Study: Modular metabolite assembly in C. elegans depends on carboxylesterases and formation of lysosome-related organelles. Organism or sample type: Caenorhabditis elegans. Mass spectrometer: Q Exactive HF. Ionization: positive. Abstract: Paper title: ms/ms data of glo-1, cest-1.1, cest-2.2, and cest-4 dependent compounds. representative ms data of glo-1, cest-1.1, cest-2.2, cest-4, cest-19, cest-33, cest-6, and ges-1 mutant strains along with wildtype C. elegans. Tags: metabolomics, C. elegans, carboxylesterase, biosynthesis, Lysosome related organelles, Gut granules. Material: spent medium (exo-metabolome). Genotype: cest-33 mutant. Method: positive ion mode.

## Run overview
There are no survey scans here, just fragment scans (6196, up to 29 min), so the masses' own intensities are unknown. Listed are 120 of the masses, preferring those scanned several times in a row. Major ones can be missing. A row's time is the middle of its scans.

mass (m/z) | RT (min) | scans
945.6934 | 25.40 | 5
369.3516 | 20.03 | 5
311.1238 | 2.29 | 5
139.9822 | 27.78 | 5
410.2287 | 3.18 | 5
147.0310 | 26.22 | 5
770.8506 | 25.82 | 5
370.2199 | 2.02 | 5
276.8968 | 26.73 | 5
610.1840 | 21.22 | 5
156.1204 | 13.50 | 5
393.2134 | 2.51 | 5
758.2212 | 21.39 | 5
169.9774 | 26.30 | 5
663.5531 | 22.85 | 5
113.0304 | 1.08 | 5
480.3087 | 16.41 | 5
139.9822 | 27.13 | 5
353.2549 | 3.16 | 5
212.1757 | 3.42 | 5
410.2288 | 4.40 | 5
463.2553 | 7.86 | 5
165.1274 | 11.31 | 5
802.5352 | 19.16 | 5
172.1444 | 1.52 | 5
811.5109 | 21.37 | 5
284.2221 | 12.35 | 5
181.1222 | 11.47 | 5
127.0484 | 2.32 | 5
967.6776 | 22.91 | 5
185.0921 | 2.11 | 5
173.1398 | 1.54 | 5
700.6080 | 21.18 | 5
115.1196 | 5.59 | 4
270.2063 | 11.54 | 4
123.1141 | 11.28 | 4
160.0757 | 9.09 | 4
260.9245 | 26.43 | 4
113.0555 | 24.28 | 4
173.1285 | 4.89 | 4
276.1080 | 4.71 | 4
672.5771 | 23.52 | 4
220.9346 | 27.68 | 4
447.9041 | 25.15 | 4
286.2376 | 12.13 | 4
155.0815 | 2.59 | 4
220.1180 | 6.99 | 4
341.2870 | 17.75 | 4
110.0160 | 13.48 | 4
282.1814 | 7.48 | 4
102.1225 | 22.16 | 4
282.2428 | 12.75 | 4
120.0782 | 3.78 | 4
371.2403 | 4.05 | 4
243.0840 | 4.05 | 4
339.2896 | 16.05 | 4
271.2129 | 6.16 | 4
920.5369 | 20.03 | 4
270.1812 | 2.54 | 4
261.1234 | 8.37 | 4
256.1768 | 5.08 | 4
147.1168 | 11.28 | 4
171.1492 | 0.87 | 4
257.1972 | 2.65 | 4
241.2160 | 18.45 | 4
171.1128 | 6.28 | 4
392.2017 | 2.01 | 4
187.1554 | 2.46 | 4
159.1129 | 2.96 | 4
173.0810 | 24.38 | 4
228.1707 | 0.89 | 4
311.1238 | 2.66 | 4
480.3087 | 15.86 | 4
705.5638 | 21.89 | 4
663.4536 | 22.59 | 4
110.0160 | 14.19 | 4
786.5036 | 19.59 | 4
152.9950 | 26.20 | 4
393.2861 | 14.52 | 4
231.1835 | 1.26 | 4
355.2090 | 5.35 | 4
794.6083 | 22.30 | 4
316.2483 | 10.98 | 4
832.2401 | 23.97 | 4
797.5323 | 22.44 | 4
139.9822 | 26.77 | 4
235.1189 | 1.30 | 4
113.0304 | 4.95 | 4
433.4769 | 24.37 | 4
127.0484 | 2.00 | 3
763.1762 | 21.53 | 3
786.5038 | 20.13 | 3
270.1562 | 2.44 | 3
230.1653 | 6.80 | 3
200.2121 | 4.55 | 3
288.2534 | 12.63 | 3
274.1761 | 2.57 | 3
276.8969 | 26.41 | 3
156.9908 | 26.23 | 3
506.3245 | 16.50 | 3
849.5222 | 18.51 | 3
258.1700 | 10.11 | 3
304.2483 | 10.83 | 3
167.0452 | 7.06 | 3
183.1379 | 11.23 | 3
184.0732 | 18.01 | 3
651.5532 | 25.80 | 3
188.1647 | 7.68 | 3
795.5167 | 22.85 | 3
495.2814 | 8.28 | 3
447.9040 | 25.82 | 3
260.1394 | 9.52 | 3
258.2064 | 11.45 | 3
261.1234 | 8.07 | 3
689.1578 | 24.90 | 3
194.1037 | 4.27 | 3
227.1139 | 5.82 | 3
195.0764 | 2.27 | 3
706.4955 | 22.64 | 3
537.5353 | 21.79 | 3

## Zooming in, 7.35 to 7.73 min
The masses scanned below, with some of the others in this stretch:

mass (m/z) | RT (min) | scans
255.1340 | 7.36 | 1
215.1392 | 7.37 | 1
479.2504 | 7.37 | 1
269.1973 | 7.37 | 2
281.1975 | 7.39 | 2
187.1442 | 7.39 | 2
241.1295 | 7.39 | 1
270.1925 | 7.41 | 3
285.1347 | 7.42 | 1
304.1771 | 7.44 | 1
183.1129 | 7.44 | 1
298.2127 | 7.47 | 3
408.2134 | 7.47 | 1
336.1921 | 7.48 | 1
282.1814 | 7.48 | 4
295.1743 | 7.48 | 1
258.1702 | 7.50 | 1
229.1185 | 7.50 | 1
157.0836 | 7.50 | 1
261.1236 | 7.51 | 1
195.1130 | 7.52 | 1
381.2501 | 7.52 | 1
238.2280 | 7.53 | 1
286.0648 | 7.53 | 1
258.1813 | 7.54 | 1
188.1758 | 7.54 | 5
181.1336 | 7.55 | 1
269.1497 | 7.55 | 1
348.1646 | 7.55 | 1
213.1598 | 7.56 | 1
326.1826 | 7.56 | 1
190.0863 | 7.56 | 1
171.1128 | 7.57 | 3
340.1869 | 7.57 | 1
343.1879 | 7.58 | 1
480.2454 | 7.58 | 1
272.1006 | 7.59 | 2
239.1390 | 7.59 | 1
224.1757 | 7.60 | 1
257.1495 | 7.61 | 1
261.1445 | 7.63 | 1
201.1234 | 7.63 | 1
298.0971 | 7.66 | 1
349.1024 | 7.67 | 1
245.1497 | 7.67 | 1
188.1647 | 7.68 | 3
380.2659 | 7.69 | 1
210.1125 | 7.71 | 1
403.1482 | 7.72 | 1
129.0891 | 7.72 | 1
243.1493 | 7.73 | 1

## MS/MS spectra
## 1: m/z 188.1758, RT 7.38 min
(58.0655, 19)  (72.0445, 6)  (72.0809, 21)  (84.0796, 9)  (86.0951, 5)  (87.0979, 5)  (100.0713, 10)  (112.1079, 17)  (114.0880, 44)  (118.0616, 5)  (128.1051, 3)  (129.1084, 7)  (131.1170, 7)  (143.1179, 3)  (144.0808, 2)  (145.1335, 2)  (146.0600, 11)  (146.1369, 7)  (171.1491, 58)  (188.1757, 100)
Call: Tentatively N8-Acetylspermidine, CC(=O)NCCCCNCCCN (C9H21N3O, [M+H]+). This spectrum alone may not be enough to confirm it. Estimated probability 0.61.
Chance of each structure for C9H21N3O [M+H]+: N8-Acetylspermidine, CC(=O)NCCCCNCCCN: 61% | something else: 39%
Peaks: 188.1757 = C9H22N3O+ precursor | 171.1491 = C9H19N2O+ loss of NH3 | 145.1335 = C7H17N2O+ loss of C2H5N | 143.1179 = C7H15N2O+ loss of C2H7N | 131.1170 = C6H15N2O+ loss of C3H7N | 86.0951 = C5H12N+ loss of C4H10N2O | 84.0796 = C5H10N+ loss of C4H12N2O | 72.0809 = C4H10N+ loss of C5H12N2O | 72.0445 = C3H6NO+ loss of C6H16N2 | 58.0655 = C3H8N+ loss of C6H14N2O

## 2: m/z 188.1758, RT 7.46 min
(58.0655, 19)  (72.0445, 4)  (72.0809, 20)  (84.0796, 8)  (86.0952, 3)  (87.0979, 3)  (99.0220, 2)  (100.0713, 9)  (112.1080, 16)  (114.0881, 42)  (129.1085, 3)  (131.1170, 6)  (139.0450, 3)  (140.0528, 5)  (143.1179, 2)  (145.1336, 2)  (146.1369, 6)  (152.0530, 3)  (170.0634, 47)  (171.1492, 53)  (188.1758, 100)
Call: Ion formula C9H22N3O+; adduct and structure open. A better scan would help confirm this.

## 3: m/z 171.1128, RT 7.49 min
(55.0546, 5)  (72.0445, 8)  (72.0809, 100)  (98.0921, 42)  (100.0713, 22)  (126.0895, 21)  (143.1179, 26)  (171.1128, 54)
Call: Ion C8H15N2O2+, likely [M+H]+ of C8H14N2O2; structure open. Estimated probability 0.90. Class: Carboxylic acids and derivatives.
Chance of each structure for C8H14N2O2 [M+H]+: 2-methyl-5-propan-2-yl-2,5-dihydropyrazine-3,6-diol, CC1N=C(O)C(C(C)C)N=C1O: 42% | 3-methyl-6-propylpiperazine-2,5-dione, CCCC1NC(=O)C(C)NC1=O: 7% | 2-(2-hydroxyethyl)-4-propyl-1,4-dihydroimidazol-5-one, CCCC1N=C(CCO)NC1=O: 3% | something else: 48%
Peaks: 171.1128 = C8H15N2O2+ precursor | 143.1179 = C7H15N2O+ loss of CO | 72.0809 = C4H10N+ loss of C4H5NO2 | 72.0445 = C3H6NO+ loss of C5H9NO | 55.0546 = C4H7+ loss of C4H8N2O2

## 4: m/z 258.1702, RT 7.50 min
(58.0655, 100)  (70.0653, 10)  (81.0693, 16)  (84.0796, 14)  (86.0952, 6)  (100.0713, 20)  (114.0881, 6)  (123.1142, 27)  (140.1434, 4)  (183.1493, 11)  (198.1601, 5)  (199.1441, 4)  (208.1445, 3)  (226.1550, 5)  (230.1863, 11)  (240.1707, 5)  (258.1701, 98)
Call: Tentative composition C13H24NO4+. This spectrum alone may not be enough to confirm it. Estimated probability 0.81.
Chance of each structure for C13H23NO4 [M+H]+: 4-oxo-4-(2,2,6,6-tetramethylpiperidin-4-yl)oxybutanoic acid, CC1(C)CC(OC(=O)CCC(=O)O)CC(C)(C)N1: 32% | COC(=O)CC(=O)OC1CC(C)(C)NC(C)(C)C1: 5% | something else: 63%
Peaks: 258.1701 = C13H24NO4+ precursor | 86.0952 = C5H12N+ loss of C8H12O4 | 84.0796 = C5H10N+ loss of C8H14O4 | 81.0693 = C6H9+ loss of C7H15NO4 | 70.0653 = C4H8N+ loss of C9H16O4 | 58.0655 = C3H8N+

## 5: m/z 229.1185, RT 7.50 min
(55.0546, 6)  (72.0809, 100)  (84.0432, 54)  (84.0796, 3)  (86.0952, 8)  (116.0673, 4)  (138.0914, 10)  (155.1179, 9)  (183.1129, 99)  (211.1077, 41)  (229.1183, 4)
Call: Ion C10H17N2O4+, likely [M+H]+ of C10H16N2O4; structure open. Estimated probability 0.97. Class: Carboxylic acids and derivatives.
Chance of each structure for C10H16N2O4 [M+H]+: 3-(3,6-dioxo-5-propan-2-ylpiperazin-2-yl)propanoic acid, CC(C)C1NC(=O)C(CCC(=O)O)NC1=O: 48% | Pyroglutamylvaline, CC(C)C(NC(=O)C1CCC(=O)N1)C(=O)O: 8% | something else: 44%
Peaks: 229.1183 = C10H17N2O4+ precursor | 211.1077 = C10H15N2O3+ loss of H2O | 183.1129 = C9H15N2O2+ loss of CH2O2 | 155.1179 = C8H15N2O+ loss of C2H2O3 | 138.0914 = C8H12NO+ loss of C2H5NO3 | 86.0952 = C5H12N+ loss of C5H5NO4 | 84.0432 = C4H6NO+ loss of C6H11NO3 | 72.0809 = C4H10N+ loss of C6H7NO4 | 55.0546 = C4H7+ loss of C6H10N2O4

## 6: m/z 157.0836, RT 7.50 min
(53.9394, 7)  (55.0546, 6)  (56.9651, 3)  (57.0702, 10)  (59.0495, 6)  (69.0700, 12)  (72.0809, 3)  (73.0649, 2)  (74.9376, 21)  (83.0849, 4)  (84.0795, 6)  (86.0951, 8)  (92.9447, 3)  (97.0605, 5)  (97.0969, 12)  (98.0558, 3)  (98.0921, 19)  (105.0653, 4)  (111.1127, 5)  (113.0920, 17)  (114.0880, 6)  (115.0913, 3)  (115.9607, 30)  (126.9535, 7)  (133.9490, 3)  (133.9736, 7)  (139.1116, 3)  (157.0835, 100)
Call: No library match. Formula: undetermined. Fragments with one fitting formula: 105.0653 C3H9N2O2+, 83.0849 C6H11+, 73.0649 C4H9O+.

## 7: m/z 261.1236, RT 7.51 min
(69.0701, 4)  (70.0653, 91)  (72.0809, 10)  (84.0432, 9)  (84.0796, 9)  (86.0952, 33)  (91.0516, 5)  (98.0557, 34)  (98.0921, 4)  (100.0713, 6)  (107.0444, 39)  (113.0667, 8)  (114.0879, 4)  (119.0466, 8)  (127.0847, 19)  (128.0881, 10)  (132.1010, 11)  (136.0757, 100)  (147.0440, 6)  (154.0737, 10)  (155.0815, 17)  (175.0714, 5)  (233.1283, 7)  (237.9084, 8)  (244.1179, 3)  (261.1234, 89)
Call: [M+H]+ of C14H16N2O3: cyclo(tyrosyl-prolyl), O=C1NC(Cc2ccc(O)cc2)C(=O)N2CCCC12, or an isomer much like it. Estimated probability 0.95.
Chance of each structure for C14H16N2O3 [M+H]+: cyclo(tyrosyl-prolyl), O=C1NC(Cc2ccc(O)cc2)C(=O)N2CCCC12: 47% | something else: 53%
Peaks: 261.1234 = C14H17N2O3+ precursor | 233.1283 = C13H17N2O2+ loss of CO | 155.0815 = C7H11N2O2+ loss of C7H6O | 147.0440 = C9H7O2+ loss of C5H10N2O | 136.0757 = C8H10NO+ loss of C6H7NO2 | 107.0444 = C2H7N2O3+ loss of C12H10 | 86.0952 = C5H12N+ loss of C9H5NO3 | 84.0796 = C5H10N+ loss of C9H7NO3 | 84.0432 = C4H6NO+ loss of C10H11NO2 | 72.0809 = C4H10N+ loss of C10H7NO3 | 70.0653 = C4H8N+ loss of C10H9NO3 | 69.0701 = C5H9+ loss of C9H8N2O3

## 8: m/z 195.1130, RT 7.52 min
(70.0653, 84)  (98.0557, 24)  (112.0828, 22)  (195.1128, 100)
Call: [M+H]+ of C10H14N2O2; a weak lead is O=C1C2CCCN2C(=O)C2CCCN12 or something close to it. Estimated probability 0.52. Class: Carboxylic acids and derivatives.
Peaks: 195.1128 = C10H15N2O2+ precursor | 70.0653 = C4H8N+ loss of C6H7NO2

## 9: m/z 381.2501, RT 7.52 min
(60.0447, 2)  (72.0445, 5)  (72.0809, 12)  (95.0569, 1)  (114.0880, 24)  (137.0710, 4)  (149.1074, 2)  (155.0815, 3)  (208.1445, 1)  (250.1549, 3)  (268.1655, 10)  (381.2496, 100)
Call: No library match. Formula: undetermined. Fragments with one fitting formula: 72.0809 C4H10N+, 72.0445 C3H6NO+.

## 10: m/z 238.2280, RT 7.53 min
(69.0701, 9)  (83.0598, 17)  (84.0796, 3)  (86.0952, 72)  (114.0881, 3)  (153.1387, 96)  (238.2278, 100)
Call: Tentative composition C14H28N3+. Estimated probability 0.60.
Peaks: 238.2278 = C14H28N3+ precursor | 153.1387 = C9H17N2+ loss of C5H11N | 86.0952 = C5H12N+ loss of C9H16N2 | 83.0598 = C4H7N2+ loss of C10H21N | 69.0701 = C5H9+ loss of C9H19N3

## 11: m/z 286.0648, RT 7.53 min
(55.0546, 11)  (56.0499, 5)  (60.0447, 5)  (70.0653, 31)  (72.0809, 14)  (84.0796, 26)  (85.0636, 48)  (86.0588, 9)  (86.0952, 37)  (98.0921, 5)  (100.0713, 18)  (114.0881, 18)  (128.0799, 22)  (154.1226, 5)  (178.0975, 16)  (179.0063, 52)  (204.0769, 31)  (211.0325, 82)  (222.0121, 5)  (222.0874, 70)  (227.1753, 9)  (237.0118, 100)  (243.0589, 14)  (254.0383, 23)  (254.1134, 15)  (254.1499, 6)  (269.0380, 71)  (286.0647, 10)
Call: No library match. Formula: undetermined. Mass differences fit NH3 to 269.0380, CH4O to 254.0383, HNCO to 243.0589, C2H5NO2 to 211.0325. Fragments with one fitting formula: 72.0809 C4H10N+, 70.0653 C4H8N+. Possible markers: 70.0653 (proline immonium).

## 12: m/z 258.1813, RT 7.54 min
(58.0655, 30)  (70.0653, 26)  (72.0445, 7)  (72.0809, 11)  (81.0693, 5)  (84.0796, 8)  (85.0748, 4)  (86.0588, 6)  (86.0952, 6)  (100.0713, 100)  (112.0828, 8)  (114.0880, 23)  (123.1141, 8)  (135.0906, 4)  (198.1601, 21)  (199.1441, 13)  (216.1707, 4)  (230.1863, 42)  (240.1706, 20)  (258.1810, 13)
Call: Ion C12H24N3O3+, likely [M+H]+ of C12H23N3O3; structure open. Estimated probability 0.95.
Chance of each structure for C12H23N3O3 [M+H]+: CC(=O)NCCCCN(C=O)CCCNC(C)=O (in silico): 22% | something else: 78%
Peaks: 258.1810 = C12H24N3O3+ precursor | 240.1706 = C12H22N3O2+ loss of H2O | 230.1863 = C11H24N3O2+ loss of CO | 216.1707 = C10H22N3O2+ loss of C2H2O | 199.1441 = C10H19N2O2+ loss of C2H5NO | 198.1601 = C10H20N3O+ loss of C2H4O2 | 135.0906 = C8H11N2+ | 86.0952 = C5H12N+ loss of C7H12N2O3 | 86.0588 = C4H8NO+ loss of C8H16N2O2 | 84.0796 = C5H10N+ loss of C7H14N2O3 | 81.0693 = C6H9+ loss of C6H15N3O3 | 72.0809 = C4H10N+ loss of C8H14N2O3 | 72.0445 = C3H6NO+ loss of C9H18N2O2 | 70.0653 = C4H8N+ loss of C8H16N2O3 | 58.0655 = C3H8N+

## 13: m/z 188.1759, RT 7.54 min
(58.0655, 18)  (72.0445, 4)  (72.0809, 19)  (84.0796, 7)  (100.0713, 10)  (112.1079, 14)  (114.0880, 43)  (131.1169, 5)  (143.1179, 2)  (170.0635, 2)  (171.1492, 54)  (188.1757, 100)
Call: Ion formula C9H22N3O+; adduct and structure open. Estimated probability 1.00. Class: Carboximidic acids and derivatives.
Peaks: 188.1757 = C9H22N3O+ precursor | 171.1492 = C9H19N2O+ loss of NH3 | 143.1179 = C7H15N2O+ loss of C2H7N | 131.1169 = C6H15N2O+ loss of C3H7N | 84.0796 = C5H10N+ loss of C4H12N2O | 72.0809 = C4H10N+ loss of C5H12N2O | 72.0445 = C3H6NO+ loss of C6H16N2 | 58.0655 = C3H8N+ loss of C6H14N2O

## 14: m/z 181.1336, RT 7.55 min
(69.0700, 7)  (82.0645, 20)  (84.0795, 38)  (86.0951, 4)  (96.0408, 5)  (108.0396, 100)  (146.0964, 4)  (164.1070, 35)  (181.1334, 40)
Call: Ion formula C10H17N2O+; adduct and structure open. A better scan would help confirm this.

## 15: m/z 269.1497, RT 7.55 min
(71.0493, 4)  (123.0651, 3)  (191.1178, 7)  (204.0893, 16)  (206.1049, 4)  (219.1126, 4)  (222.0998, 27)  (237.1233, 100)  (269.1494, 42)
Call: Ion C13H21N2O4+, likely [M+H]+ of C13H20N2O4; structure open. Estimated probability 0.98.
Peaks: 269.1494 = C13H21N2O4+ precursor | 237.1233 = C12H17N2O3+ loss of CH4O | 222.0998 = C11H14N2O3+• | 204.0893 = C11H12N2O2+• | 191.1178 = C11H15N2O+ loss of C2H6O3

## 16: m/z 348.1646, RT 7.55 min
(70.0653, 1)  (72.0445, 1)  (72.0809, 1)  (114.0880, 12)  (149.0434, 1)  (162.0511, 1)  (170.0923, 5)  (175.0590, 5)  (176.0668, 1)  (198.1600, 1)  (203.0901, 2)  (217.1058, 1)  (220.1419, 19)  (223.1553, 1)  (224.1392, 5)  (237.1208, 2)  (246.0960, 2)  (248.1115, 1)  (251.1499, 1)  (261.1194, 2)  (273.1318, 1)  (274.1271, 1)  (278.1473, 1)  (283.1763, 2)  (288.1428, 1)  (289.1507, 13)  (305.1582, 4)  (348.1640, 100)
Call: Ion C14H23N5NaO4+, likely [M+Na]+ of C14H23N5O4; structure open. Another ion of the same compound would help confirm this. Estimated probability 0.81.
Peaks: 348.1640 = C14H23N5NaO4+ precursor | 305.1582 = C13H22N4NaO3+ loss of HNCO | 288.1428 = C12H19N5NaO2+ loss of C2H4O2 | 283.1763 = C13H23N4O3+ loss of CNNaO | 278.1473 = C12H21N3NaO3+ loss of C2H2N2O | 274.1271 = C11H17N5NaO2+ loss of C3H6O2 | 261.1194 = C12H18N2NaO3+ loss of C2H5N3O | 248.1115 = C9H15N5NaO2+ loss of C5H8O2 | 246.0960 = C9H13N5NaO2+ loss of C5H10O2 | 237.1208 = C10H18N2NaO3+ loss of C4H5N3O | 224.1392 = C11H18N3O2+ loss of C3H5N2NaO2 | 223.1553 = C11H19N4O+ loss of C3H4NNaO3 | 220.1419 = C10H19N3NaO+ loss of C4H4N2O3 | 217.1058 = C9H14N4NaO+ loss of C5H9NO3 | 203.0901 = C8H12N4NaO+ loss of C6H11NO3 | 198.1600 = C10H20N3O+ loss of C4H3N2NaO3 | 175.0590 = C6H8N4NaO+ loss of C8H15NO3 | 170.0923 = C7H12N3O2+ loss of C7H11N2NaO2 | 72.0809 = C4H10N+ | 72.0445 = C3H6NO+ | 70.0653 = C4H8N+

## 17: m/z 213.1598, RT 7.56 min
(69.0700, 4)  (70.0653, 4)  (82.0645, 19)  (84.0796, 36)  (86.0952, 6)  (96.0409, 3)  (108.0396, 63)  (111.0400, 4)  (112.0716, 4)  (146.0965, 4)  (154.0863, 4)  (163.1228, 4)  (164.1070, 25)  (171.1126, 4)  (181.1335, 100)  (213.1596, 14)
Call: Ion formula C11H21N2O2+; adduct and structure open. Estimated probability 0.95.
Peaks: 213.1596 = C11H21N2O2+ precursor | 181.1335 = C10H17N2O+ loss of CH4O | 171.1126 = C8H15N2O2+ loss of C3H6 | 164.1070 = C10H14NO+ | 154.0863 = C8H12NO2+ loss of C3H9N | 146.0965 = C10H12N+ | 86.0952 = C5H12N+ loss of C6H9NO2 | 84.0796 = C5H10N+ loss of C6H11NO2 | 82.0645 = C5H8N+ loss of C6H13NO2 | 69.0700 = C5H9+ loss of C6H12N2O2

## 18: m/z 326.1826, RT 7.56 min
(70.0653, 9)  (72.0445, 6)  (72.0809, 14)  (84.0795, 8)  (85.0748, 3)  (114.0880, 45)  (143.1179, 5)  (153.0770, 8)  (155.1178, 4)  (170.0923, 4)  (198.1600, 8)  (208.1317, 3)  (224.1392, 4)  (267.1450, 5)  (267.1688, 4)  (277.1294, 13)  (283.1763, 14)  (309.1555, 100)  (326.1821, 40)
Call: Appears at about the same time as scan 16, and the two masses fit one molecule, C14H23N5O4, as [M+Na]+ there and [M+H]+ here. That would make the ion C14H24N5O4+.
Peaks: 326.1821 = C14H24N5O4+ precursor | 309.1555 = C14H21N4O4+ loss of NH3 | 283.1763 = C13H23N4O3+ loss of HNCO | 277.1294 = C13H17N4O3+ | 267.1450 = C12H19N4O3+ loss of C2H5NO | 224.1392 = C11H18N3O2+ loss of C3H6N2O2 | 198.1600 = C10H20N3O+ loss of C4H4N2O3 | 170.0923 = C7H12N3O2+ loss of C7H12N2O2 | 153.0770 = C6H9N4O+ loss of C8H15NO3 | 143.1179 = C7H15N2O+ loss of C7H9N3O3 | 84.0795 = C5H10N+ | 72.0809 = C4H10N+ | 72.0445 = C3H6NO+ | 70.0653 = C4H8N+

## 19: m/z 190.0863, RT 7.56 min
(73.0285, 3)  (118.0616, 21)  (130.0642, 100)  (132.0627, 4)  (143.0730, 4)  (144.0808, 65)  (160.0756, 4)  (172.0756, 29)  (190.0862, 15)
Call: Ion C11H12NO2+, likely [M+H]+ of C11H11NO2; structure open. Estimated probability 0.91.
Chance of each structure for C11H11NO2 [M+H]+: 2-hydroxy-3-(1H-indol-3-yl)propanal, O=CC(O)Cc1c[nH]c2ccccc12: 16% | 2-hydroxy-3-(1H-indol-2-yl)propanal, O=CC(O)Cc1cc2ccccc2[nH]1: 5% | something else: 79%
Peaks: 190.0862 = C11H12NO2+ precursor | 172.0756 = C11H10NO+ loss of H2O | 160.0756 = C10H10NO+ loss of CH2O | 144.0808 = C10H10N+ loss of CH2O2 | 130.0642 = C9H8N+ loss of C2H4O2

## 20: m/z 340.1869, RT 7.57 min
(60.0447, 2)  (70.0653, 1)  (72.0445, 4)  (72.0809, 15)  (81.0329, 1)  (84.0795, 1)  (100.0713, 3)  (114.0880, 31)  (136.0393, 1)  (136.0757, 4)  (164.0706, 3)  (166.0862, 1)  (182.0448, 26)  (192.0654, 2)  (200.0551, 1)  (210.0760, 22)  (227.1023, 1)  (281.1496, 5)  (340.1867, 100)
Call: Tentative composition C16H26N3O5+. Estimated probability 0.68.
Peaks: 340.1867 = C16H26N3O5+ precursor | 227.1023 = C10H15N2O4+ loss of C6H11NO | 210.0760 = C10H12NO4+ loss of C6H14N2O | 192.0654 = C10H10NO3+ loss of C6H16N2O2 | 182.0448 = C8H8NO4+ loss of C8H18N2O | 164.0706 = C9H10NO2+ loss of C7H16N2O3 | 136.0757 = C8H10NO+ | 72.0809 = C4H10N+ | 72.0445 = C3H6NO+ | 70.0653 = C4H8N+ | 60.0447 = C2H6NO+

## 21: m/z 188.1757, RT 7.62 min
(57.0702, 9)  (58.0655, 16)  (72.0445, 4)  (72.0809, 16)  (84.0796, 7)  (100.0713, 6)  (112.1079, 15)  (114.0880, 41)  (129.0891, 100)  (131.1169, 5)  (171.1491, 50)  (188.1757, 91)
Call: Tentatively N8-Acetylspermidine, CC(=O)NCCCCNCCCN (C9H21N3O, [M+H]+).

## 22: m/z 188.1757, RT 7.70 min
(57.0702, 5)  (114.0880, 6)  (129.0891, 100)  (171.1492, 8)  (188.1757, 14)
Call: Tentatively N8-Acetylspermidine, CC(=O)NCCCCNCCCN (C9H21N3O, [M+H]+).

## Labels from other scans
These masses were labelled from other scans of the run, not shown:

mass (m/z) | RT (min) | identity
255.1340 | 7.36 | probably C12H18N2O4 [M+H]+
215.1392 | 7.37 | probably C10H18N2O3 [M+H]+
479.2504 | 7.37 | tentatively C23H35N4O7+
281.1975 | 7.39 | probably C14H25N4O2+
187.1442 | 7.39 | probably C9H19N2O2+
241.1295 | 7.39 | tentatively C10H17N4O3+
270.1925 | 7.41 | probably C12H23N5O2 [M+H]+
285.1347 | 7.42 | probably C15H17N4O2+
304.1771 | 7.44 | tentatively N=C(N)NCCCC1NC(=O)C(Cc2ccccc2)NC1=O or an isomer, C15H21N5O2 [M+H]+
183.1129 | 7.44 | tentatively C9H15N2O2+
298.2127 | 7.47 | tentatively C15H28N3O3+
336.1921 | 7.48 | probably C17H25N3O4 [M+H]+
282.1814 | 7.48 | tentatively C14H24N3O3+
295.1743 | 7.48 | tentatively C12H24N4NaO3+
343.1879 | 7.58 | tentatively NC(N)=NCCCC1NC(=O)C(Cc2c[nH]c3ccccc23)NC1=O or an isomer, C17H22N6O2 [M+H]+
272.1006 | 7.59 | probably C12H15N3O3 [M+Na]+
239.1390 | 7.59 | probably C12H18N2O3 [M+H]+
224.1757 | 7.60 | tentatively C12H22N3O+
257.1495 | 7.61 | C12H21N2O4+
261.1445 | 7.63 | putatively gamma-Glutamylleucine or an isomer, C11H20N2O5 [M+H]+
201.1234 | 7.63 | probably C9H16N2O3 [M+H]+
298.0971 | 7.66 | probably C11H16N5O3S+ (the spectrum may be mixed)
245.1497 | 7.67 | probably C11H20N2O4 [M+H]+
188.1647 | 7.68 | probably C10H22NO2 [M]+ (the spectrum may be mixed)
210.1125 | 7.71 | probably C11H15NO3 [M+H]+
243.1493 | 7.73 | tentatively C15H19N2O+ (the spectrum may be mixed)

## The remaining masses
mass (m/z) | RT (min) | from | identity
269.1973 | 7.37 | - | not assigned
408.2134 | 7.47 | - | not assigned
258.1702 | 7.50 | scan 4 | tentatively C13H24NO4+
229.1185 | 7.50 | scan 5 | probably C10H16N2O4 [M+H]+
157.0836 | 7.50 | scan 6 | not assigned
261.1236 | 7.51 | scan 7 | cyclo(tyrosyl-prolyl) or an isomer, C14H16N2O3 [M+H]+
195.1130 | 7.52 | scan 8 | tentatively O=C1C2CCCN2C(=O)C2CCCN12 or an isomer, C10H14N2O2 [M+H]+
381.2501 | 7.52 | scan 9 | not assigned
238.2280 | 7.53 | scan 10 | tentatively C14H28N3+
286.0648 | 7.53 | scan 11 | not assigned
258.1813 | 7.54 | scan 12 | probably C12H23N3O3 [M+H]+
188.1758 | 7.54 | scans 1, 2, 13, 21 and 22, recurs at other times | tentatively N8-Acetylspermidine, C9H21N3O [M+H]+ (perhaps background, or a peak's tail)
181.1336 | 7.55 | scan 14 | probably C10H17N2O+
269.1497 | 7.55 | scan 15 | probably C13H20N2O4 [M+H]+
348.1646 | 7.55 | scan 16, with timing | probably [M+Na]+ of the molecule that gives 326.1826 (C14H23N5O4)
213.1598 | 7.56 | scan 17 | C11H21N2O2+
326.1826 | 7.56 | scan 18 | probably C14H23N5O4 [M+H]+
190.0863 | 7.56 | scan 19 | probably C11H11NO2 [M+H]+
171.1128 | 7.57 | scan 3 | probably C8H14N2O2 [M+H]+
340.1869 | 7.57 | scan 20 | tentatively C16H26N3O5+
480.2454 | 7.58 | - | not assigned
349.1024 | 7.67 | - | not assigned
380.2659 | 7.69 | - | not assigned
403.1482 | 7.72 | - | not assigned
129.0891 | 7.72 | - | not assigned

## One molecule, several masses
- At 7.56 min, 2 masses probably come from one molecule, C14H23N5O4: 326.1826 [M+H]+ and 348.1646 [M+Na]+.